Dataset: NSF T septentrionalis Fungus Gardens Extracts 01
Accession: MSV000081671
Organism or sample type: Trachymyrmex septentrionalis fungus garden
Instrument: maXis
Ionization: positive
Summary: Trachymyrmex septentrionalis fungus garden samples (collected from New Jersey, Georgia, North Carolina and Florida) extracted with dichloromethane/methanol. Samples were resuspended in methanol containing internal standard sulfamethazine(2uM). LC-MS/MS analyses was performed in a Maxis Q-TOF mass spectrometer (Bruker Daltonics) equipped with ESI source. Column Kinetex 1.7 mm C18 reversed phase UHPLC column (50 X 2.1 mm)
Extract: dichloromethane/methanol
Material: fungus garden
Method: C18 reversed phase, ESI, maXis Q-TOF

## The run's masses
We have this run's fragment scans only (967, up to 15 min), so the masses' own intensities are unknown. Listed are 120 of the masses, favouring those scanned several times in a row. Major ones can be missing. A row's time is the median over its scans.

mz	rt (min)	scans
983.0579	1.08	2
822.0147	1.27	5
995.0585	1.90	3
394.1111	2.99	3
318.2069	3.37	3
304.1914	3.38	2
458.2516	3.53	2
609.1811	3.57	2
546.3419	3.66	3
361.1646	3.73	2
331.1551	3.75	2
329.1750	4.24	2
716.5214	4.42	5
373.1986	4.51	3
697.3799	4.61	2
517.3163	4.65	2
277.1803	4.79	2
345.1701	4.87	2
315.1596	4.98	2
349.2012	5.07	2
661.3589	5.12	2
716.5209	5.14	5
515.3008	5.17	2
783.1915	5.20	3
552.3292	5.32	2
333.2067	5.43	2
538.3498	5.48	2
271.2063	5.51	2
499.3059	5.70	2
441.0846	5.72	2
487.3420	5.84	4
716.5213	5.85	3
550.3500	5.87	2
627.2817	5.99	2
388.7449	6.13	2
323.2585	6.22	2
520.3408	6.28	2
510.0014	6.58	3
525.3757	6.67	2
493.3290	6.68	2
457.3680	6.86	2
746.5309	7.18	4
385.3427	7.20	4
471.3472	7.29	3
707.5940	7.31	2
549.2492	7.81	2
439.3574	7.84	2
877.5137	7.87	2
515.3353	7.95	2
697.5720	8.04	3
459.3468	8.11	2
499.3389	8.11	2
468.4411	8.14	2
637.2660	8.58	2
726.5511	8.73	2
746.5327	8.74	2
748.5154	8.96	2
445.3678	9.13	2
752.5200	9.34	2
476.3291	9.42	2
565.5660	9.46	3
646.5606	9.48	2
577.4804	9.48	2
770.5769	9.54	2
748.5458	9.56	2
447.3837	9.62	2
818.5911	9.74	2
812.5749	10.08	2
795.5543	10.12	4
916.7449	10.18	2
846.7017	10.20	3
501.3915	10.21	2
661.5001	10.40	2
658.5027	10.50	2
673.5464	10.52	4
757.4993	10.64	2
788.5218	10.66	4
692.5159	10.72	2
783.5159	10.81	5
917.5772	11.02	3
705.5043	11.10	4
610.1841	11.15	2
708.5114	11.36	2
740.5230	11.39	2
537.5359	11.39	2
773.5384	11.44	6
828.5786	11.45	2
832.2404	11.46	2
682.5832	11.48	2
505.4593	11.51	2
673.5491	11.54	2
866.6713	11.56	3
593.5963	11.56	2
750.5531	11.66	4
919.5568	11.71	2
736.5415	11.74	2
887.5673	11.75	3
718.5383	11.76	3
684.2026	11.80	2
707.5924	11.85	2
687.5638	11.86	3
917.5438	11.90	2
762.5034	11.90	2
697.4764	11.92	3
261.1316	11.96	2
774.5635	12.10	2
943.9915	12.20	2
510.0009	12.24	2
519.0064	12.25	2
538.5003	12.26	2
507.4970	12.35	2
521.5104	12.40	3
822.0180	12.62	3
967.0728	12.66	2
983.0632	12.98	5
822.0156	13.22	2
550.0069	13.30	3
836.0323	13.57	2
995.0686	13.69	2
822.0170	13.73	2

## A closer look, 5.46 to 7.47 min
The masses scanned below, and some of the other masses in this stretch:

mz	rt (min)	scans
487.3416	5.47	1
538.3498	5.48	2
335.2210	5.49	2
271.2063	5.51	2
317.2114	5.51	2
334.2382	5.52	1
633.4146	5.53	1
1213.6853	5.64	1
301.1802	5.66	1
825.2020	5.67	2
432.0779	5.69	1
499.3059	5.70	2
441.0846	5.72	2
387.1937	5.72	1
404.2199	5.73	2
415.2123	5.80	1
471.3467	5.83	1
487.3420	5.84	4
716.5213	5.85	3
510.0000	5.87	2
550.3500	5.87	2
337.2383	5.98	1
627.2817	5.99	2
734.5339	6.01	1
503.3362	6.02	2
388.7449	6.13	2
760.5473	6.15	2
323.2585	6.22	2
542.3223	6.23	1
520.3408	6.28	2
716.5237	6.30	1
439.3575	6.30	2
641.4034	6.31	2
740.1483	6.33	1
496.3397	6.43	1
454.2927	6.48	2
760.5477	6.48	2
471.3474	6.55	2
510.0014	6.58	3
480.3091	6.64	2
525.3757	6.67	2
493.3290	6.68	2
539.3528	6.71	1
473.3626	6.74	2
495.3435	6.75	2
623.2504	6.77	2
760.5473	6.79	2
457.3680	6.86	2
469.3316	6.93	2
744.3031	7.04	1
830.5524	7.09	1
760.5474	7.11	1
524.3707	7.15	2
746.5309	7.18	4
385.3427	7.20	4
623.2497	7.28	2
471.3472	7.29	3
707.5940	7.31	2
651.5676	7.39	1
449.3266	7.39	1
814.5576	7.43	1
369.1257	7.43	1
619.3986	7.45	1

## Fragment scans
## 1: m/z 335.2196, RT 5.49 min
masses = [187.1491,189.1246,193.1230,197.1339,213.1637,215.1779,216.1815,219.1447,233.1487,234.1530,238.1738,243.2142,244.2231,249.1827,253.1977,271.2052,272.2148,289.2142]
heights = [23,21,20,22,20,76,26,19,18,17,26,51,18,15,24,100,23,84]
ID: Ion formula C20H31O4+; adduct and structure open. This scan alone may not settle the call.

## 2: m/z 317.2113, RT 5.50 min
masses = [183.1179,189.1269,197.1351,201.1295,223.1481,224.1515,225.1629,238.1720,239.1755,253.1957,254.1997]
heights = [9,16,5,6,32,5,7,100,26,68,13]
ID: C20H29O3+; most likely C20H28O3 as [M+H]+. No structure assigned. Estimated probability 0.99. Likely class: Prenol lipids.
Fragment ions:
253.1957 C19H25+ loss of CH2O2 + H2O
238.1720 C18H22+•
225.1629 C17H21+ loss of C3H8O3
223.1481 C17H19+
189.1269 C13H17O+
Chance of each structure for C20H28O3 [M+H]+:
CC(C)(O)c1ccc2c(c1)CCC1C(C)(C(=O)O)CCCC21C: 0.24
Majusanic acid E, CC(CO)c1ccc2c(c1)CCC1C(C)(C(=O)O)CCCC21C: 0.04
CC(C)c1ccc2c(c1)C(O)CC1C(C)(C(=O)O)CCCC21C: 0.04
not listed: 0.68

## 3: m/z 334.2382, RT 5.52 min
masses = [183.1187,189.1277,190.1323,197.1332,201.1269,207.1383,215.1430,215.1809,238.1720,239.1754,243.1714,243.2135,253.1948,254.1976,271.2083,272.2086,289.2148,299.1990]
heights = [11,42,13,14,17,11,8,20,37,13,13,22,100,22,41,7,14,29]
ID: Comes out with scan 2, and together they fit one molecule, C20H28O3, as [M+H]+ there and [M+NH4]+ here. That would make the ion C20H32NO3+.
Fragment ions:
299.1990 C20H27O2+ loss of H2O + NH3
289.2148 C19H29O2+ loss of CH3NO
253.1948 C19H25+
238.1720 C18H22+•
215.1430 C15H19O+
207.1383 C13H19O2+
201.1269 C14H17O+
189.1277 C13H17O+

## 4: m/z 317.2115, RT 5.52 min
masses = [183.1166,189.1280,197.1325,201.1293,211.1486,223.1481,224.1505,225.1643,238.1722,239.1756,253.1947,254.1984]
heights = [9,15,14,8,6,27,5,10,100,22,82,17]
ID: C20H29O3+; most likely C20H28O3 as [M+H]+. No structure assigned. Estimated probability 1.00. Likely class: Prenol lipids.
Fragment ions:
253.1947 C19H25+ loss of CH2O2 + H2O
238.1722 C18H22+•
225.1643 C17H21+ loss of C3H8O3
223.1481 C17H19+
211.1486 C16H19+
197.1325 C15H17+
189.1280 C13H17O+
183.1166 C14H15+
Chance of each structure for C20H28O3 [M+H]+:
CC(C)(O)c1ccc2c(c1)CCC1C(C)(C(=O)O)CCCC21C: 0.24
Majusanic acid E, CC(CO)c1ccc2c(c1)CCC1C(C)(C(=O)O)CCCC21C: 0.04
CC(C)c1ccc2c(c1)C(O)CC1C(C)(C(=O)O)CCCC21C: 0.04
not listed: 0.68

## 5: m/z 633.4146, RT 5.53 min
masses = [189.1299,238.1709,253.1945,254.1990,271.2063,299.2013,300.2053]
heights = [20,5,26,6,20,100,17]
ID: Best ion formula, uncertain: C40H57O6+. This ion alone may not settle the call. Estimated probability 0.53.
Fragment ions:
299.2013 C20H27O2+
271.2063 C19H27O+
253.1945 C19H25+

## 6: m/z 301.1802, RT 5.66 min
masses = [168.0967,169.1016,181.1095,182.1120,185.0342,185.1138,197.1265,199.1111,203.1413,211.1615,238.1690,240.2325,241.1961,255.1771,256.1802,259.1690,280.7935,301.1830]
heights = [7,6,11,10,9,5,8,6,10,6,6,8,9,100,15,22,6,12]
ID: Ion formula C19H25O3+; adduct and structure open. This scan alone may not settle the call.

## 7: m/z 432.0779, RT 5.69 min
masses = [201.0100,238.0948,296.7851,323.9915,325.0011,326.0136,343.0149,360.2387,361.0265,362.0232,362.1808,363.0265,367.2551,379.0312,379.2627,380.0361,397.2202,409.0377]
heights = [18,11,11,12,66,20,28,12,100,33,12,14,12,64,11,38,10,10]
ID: Formula candidates: C20H19ClN3O4S+ 0.09. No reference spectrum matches.

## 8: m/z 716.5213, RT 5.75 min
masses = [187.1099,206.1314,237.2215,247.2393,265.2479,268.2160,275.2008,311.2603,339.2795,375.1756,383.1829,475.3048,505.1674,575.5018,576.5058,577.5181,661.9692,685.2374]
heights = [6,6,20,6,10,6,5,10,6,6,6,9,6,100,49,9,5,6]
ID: Lipid: PE 34:2 (C39H74NO8P, [M+H]+). Sum composition; the individual chains are not resolved.
Fragment ions:
577.5181 C37H69O4+
575.5018 C37H67O4+
383.1829 C16H32O8P+
275.2008 C18H27O2+
237.2215 C16H29O+

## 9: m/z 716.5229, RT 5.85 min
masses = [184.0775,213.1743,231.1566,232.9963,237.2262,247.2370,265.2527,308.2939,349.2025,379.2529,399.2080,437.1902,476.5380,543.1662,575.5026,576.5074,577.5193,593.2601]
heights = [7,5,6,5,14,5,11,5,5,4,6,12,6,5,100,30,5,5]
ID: Ion formula C39H75NO8P+; adduct and structure open. Estimated probability 1.00. Likely class: Glycerophospholipids.
Fragment ions:
577.5193 C37H69O4+
575.5026 C37H67O4+
308.2939 C20H38NO+
265.2527 C18H33O+

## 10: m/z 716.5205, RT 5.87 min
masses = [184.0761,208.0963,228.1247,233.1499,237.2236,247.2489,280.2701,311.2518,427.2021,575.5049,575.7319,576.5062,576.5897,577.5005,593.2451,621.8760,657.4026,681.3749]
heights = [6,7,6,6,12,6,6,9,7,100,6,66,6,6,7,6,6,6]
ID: Ion formula C39H75NO8P+; adduct and structure open. Estimated probability 0.99. Likely class: Glycerophospholipids.
Fragment ions:
575.5049 C37H67O4+
208.0963 C11H14NO3+
184.0761 C12H10NO+

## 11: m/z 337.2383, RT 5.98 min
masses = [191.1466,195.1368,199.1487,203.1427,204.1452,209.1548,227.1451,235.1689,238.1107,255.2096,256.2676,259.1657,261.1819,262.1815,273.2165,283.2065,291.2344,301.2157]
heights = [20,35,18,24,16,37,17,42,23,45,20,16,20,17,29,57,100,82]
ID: Ion formula C20H33O4+; adduct and structure open. This scan alone may not settle the call.

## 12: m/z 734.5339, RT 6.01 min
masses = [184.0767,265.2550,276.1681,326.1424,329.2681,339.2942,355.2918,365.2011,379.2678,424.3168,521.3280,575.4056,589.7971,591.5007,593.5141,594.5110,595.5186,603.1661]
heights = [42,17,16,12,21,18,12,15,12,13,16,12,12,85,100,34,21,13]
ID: Best ion formula, uncertain: C39H77NO9P+. Estimated probability 0.57. Likely class: Glycerophospholipids.
Fragment ions:
594.5110 C36H68NO5+
593.5141 C37H69O5+
575.4056 C31H60O7P+
424.3168 C21H47NO5P+
329.2681 C19H37O4+

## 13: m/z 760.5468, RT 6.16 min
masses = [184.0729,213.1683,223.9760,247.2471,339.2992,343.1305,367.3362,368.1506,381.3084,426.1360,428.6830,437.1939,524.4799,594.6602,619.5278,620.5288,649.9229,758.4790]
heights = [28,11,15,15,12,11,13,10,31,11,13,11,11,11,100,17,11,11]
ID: Best ion formula, uncertain: C41H79NO9P+.

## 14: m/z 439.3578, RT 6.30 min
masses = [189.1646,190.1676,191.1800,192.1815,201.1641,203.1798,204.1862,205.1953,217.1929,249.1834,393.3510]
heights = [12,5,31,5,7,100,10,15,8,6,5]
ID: Ion formula C30H47O2+; adduct and structure open. Estimated probability 1.00. Likely class: Prenol lipids.
Fragment ions:
393.3510 C29H45+ loss of CH2O2
205.1953 C15H25+
204.1862 C15H24+•
203.1798 C15H23+
201.1641 C15H21+
191.1800 C14H23+
189.1646 C14H21+

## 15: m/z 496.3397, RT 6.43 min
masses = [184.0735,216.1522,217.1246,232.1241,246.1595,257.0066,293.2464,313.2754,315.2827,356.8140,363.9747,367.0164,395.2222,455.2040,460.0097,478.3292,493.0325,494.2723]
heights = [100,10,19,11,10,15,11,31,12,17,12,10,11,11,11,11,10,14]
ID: Ion formula C24H51NO7P+; adduct and structure open. Estimated probability 0.97. Likely class: Glycerophospholipids.
Fragment ions:
478.3292 C24H49NO6P+ loss of H2O
313.2754 C22H35N+•
184.0735 C5H15NO4P+

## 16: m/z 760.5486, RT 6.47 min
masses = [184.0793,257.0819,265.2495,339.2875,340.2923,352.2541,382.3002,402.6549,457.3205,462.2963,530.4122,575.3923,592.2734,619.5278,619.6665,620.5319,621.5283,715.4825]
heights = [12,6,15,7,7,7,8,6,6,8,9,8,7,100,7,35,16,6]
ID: Ion formula C41H79NO9P+; adduct and structure open. Estimated probability 0.98. Likely class: Glycerophospholipids.
Fragment ions:
619.5278 C39H71O5+
462.2963 C23H45NO6P+
339.2875 C21H39O3+

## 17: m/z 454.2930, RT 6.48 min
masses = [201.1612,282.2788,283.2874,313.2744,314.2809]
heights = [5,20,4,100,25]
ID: Fragments are those of a lysophosphatidylethanolamine. Mass fits LPE 16:0, C21H44NO7P, as [M+H]+.
Fragment ions:
313.2744 C19H37O3+
282.2788 C18H36NO+

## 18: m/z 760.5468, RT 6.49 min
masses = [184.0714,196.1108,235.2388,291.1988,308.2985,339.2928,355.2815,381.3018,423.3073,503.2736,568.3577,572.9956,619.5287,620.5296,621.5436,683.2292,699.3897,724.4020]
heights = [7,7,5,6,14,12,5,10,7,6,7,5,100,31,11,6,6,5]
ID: Ion formula C41H79NO9P+; adduct and structure open. Estimated probability 0.99. Likely class: Glycerophospholipids.
Fragment ions:
621.5436 C39H73O5+
619.5287 C39H71O5+
568.3577 C27H55NO9P+
381.3018 C26H39NO+•
339.2928 C24H37N+•

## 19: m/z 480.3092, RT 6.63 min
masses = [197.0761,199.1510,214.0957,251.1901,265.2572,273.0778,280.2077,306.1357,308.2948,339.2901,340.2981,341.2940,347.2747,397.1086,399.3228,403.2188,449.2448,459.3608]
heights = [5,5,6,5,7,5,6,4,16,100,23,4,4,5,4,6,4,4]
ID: Lipid: LPE 18:1 (C23H46NO7P, [M+H]+). Double-bond position and branching are not determined.
Fragment ions:
339.2901 C21H39O3+
308.2948 C20H38NO+

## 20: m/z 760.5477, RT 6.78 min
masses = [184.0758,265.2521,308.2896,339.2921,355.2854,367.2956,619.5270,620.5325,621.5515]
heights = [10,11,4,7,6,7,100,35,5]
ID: Ion formula C41H79NO9P+; adduct and structure open. Estimated probability 0.98. Likely class: Glycerophospholipids.
Fragment ions:
619.5270 C39H71O5+
367.2956 C19H44O4P+
355.2854 C21H39O4+
265.2521 C18H33O+
184.0758 C12H10NO+

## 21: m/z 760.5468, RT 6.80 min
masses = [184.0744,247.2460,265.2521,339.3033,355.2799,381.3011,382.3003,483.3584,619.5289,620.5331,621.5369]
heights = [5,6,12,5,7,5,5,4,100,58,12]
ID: Ion formula C41H79NO9P+; adduct and structure open. Estimated probability 0.98. Likely class: Glycerophospholipids.
Fragment ions:
619.5289 C39H71O5+
483.3584 C28H52O4P+
381.3011 C23H41O4+
339.3033 C25H39+
265.2521 C18H33O+

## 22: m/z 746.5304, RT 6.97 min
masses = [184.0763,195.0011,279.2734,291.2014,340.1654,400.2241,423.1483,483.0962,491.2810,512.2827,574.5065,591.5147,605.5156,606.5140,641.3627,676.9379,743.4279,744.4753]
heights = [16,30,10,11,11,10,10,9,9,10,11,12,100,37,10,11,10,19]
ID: Best ion formula, uncertain: C40H77NO9P+. Estimated probability 0.90. Likely class: Glycerophospholipids.
Fragment ions:
606.5140 C38H71O3P+•
605.5156 C38H69O5+
400.2241 C20H35NO5P+
340.1654 C17H27NO4P+
184.0763 C12H10NO+

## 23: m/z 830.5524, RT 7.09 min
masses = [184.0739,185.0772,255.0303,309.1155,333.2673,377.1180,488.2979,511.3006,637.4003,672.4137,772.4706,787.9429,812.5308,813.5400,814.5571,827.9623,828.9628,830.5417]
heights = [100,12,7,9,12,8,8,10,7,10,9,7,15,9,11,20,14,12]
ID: Ion formula C44H81NO11P+; adduct and structure open. Estimated probability 0.91.
Fragment ions:
511.3006 C24H48O9P+
488.2979 C21H47NO9P+
333.2673 C21H35NO2+•
184.0739 C5H15NO4P+

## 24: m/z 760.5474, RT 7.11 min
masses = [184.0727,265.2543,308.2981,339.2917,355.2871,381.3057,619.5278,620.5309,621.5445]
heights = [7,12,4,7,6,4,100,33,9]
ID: Ion formula C41H79NO9P+; adduct and structure open. Estimated probability 0.98. Likely class: Glycerophospholipids.
Fragment ions:
621.5445 C39H73O5+
619.5278 C39H71O5+
184.0727 C5H15NO4P+

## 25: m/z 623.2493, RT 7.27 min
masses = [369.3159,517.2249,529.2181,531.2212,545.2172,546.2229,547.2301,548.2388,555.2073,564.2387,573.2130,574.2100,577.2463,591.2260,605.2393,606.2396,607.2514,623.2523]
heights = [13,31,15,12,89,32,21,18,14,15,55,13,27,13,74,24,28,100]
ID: C35H35N4O7+; most likely C35H34N4O7 as [M+H]+. No structure assigned. Estimated probability 0.94. Likely class: Tetrapyrroles and derivatives.
Fragment ions:
623.2523 C35H35N4O7+ (precursor)
605.2393 C35H33N4O6+ loss of H2O
591.2260 C34H31N4O6+ loss of CH4O
577.2463 C34H33N4O5+ loss of CH2O2
573.2130 C34H29N4O5+
545.2172 C33H29N4O4+ loss of C2H6O3
531.2212 C29H31N4O6+ loss of C6H4O
529.2181 C30H31N3O6+•

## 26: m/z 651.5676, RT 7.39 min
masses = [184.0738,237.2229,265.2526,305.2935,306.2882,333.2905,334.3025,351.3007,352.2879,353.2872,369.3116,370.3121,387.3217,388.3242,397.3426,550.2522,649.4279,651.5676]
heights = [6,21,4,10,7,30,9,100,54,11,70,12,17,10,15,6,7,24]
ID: C39H75N2O5+; most likely C39H74N2O5 as [M+H]+. No structure assigned. Estimated probability 0.97. Likely class: Carboxylic acids and derivatives.
Fragment ions:
651.5676 C39H75N2O5+ (precursor)
397.3426 C23H45N2O3+
387.3217 C21H43N2O4+
369.3116 C21H41N2O3+
352.2879 C24H36N2+•
351.3007 C21H39N2O2+
333.2905 C21H37N2O+
305.2935 C20H37N2+
265.2526 C18H33O+
Chance of each structure for C39H74N2O5 [M+H]+:
CCCCCCCCC=CCCCCCCCC(=O)OC(CCCCCCCCCCCCC)CC(=O)NC(CCCN)C(=O)O (in silico): 0.08
CCCCCCCCC=CCCCCCCCC(=O)OC(CCCCCCCC)CCCCCCC(=O)NC(CCCN)C(=O)O: 0.07
not listed: 0.85

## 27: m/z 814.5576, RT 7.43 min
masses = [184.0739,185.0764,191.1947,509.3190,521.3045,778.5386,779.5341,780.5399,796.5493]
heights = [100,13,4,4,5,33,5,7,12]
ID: Likely the lipid PC 36:4;O2 (C44H80NO10P, [M+H]+). Estimated probability 0.74.
Fragment ions:
796.5493 C44H79NO9P+ loss of H2O
778.5386 C44H77NO8P+ loss of 2 H2O
184.0739 C5H15NO4P+

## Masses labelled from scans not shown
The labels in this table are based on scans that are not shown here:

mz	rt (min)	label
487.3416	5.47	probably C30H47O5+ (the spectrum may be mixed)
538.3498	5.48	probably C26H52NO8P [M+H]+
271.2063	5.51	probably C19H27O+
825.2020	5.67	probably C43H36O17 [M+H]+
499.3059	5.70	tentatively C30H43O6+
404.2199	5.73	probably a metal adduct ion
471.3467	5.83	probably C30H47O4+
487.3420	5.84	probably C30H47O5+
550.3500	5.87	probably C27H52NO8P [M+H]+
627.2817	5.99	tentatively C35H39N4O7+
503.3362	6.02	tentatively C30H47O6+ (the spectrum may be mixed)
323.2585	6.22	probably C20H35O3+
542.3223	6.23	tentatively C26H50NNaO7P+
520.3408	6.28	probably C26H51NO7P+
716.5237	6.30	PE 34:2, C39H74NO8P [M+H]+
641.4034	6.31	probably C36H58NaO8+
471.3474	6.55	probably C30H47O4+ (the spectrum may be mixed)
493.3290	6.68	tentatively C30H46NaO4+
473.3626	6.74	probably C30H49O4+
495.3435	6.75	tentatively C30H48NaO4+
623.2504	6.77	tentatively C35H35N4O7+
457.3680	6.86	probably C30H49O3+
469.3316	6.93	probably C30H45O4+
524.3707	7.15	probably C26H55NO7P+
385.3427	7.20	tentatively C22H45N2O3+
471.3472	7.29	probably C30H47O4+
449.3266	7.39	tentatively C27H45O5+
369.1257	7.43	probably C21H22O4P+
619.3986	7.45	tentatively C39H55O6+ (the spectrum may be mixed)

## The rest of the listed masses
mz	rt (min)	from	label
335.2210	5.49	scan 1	probably C20H31O4+
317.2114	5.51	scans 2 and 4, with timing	probably [M+H]+ of the molecule that gives 334.2382 (C20H28O3)
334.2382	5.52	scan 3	probably C20H28O3 [M+NH4]+
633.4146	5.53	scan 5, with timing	probably [2M+H]+ of the molecule that gives 334.2382 (C20H28O3)
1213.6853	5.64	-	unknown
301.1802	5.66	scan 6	probably C19H25O3+
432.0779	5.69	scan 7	unknown
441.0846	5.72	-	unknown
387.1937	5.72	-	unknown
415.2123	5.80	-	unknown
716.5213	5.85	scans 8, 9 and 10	PE 34:2, C39H74NO8P [M+H]+
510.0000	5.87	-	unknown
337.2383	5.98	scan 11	probably C20H33O4+
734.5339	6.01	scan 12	tentatively C39H77NO9P+
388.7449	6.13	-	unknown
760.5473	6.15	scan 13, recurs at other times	tentatively C41H79NO9P+ (perhaps background, or a peak's tail)
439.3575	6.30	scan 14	C30H47O2+
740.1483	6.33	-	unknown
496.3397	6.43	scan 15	C24H51NO7P+
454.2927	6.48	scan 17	LPE 16:0, C21H44NO7P [M+H]+
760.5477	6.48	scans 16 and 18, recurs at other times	C41H79NO9P+ (perhaps background, or a peak's tail)
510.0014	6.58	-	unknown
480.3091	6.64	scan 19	LPE 18:1, C23H46NO7P [M+H]+
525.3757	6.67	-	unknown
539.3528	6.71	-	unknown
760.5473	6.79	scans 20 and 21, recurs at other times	C41H79NO9P+ (perhaps background, or a peak's tail)
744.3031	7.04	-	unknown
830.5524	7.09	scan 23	C44H81NO11P+
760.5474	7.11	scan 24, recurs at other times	C41H79NO9P+ (perhaps background, or a peak's tail)
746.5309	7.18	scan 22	tentatively C40H77NO9P+
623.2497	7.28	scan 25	probably C35H34N4O7 [M+H]+
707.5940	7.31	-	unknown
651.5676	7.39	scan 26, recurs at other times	probably C39H74N2O5 [M+H]+ (perhaps background, or a peak's tail)
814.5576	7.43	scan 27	likely PC 36:4;O2, C44H80NO10P [M+H]+

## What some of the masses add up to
- At 5.52 min, 3 masses probably come from one molecule, C20H28O3: 334.2382 [M+NH4]+, 317.2114 [M+H]+ and 633.4146 [2M+H]+.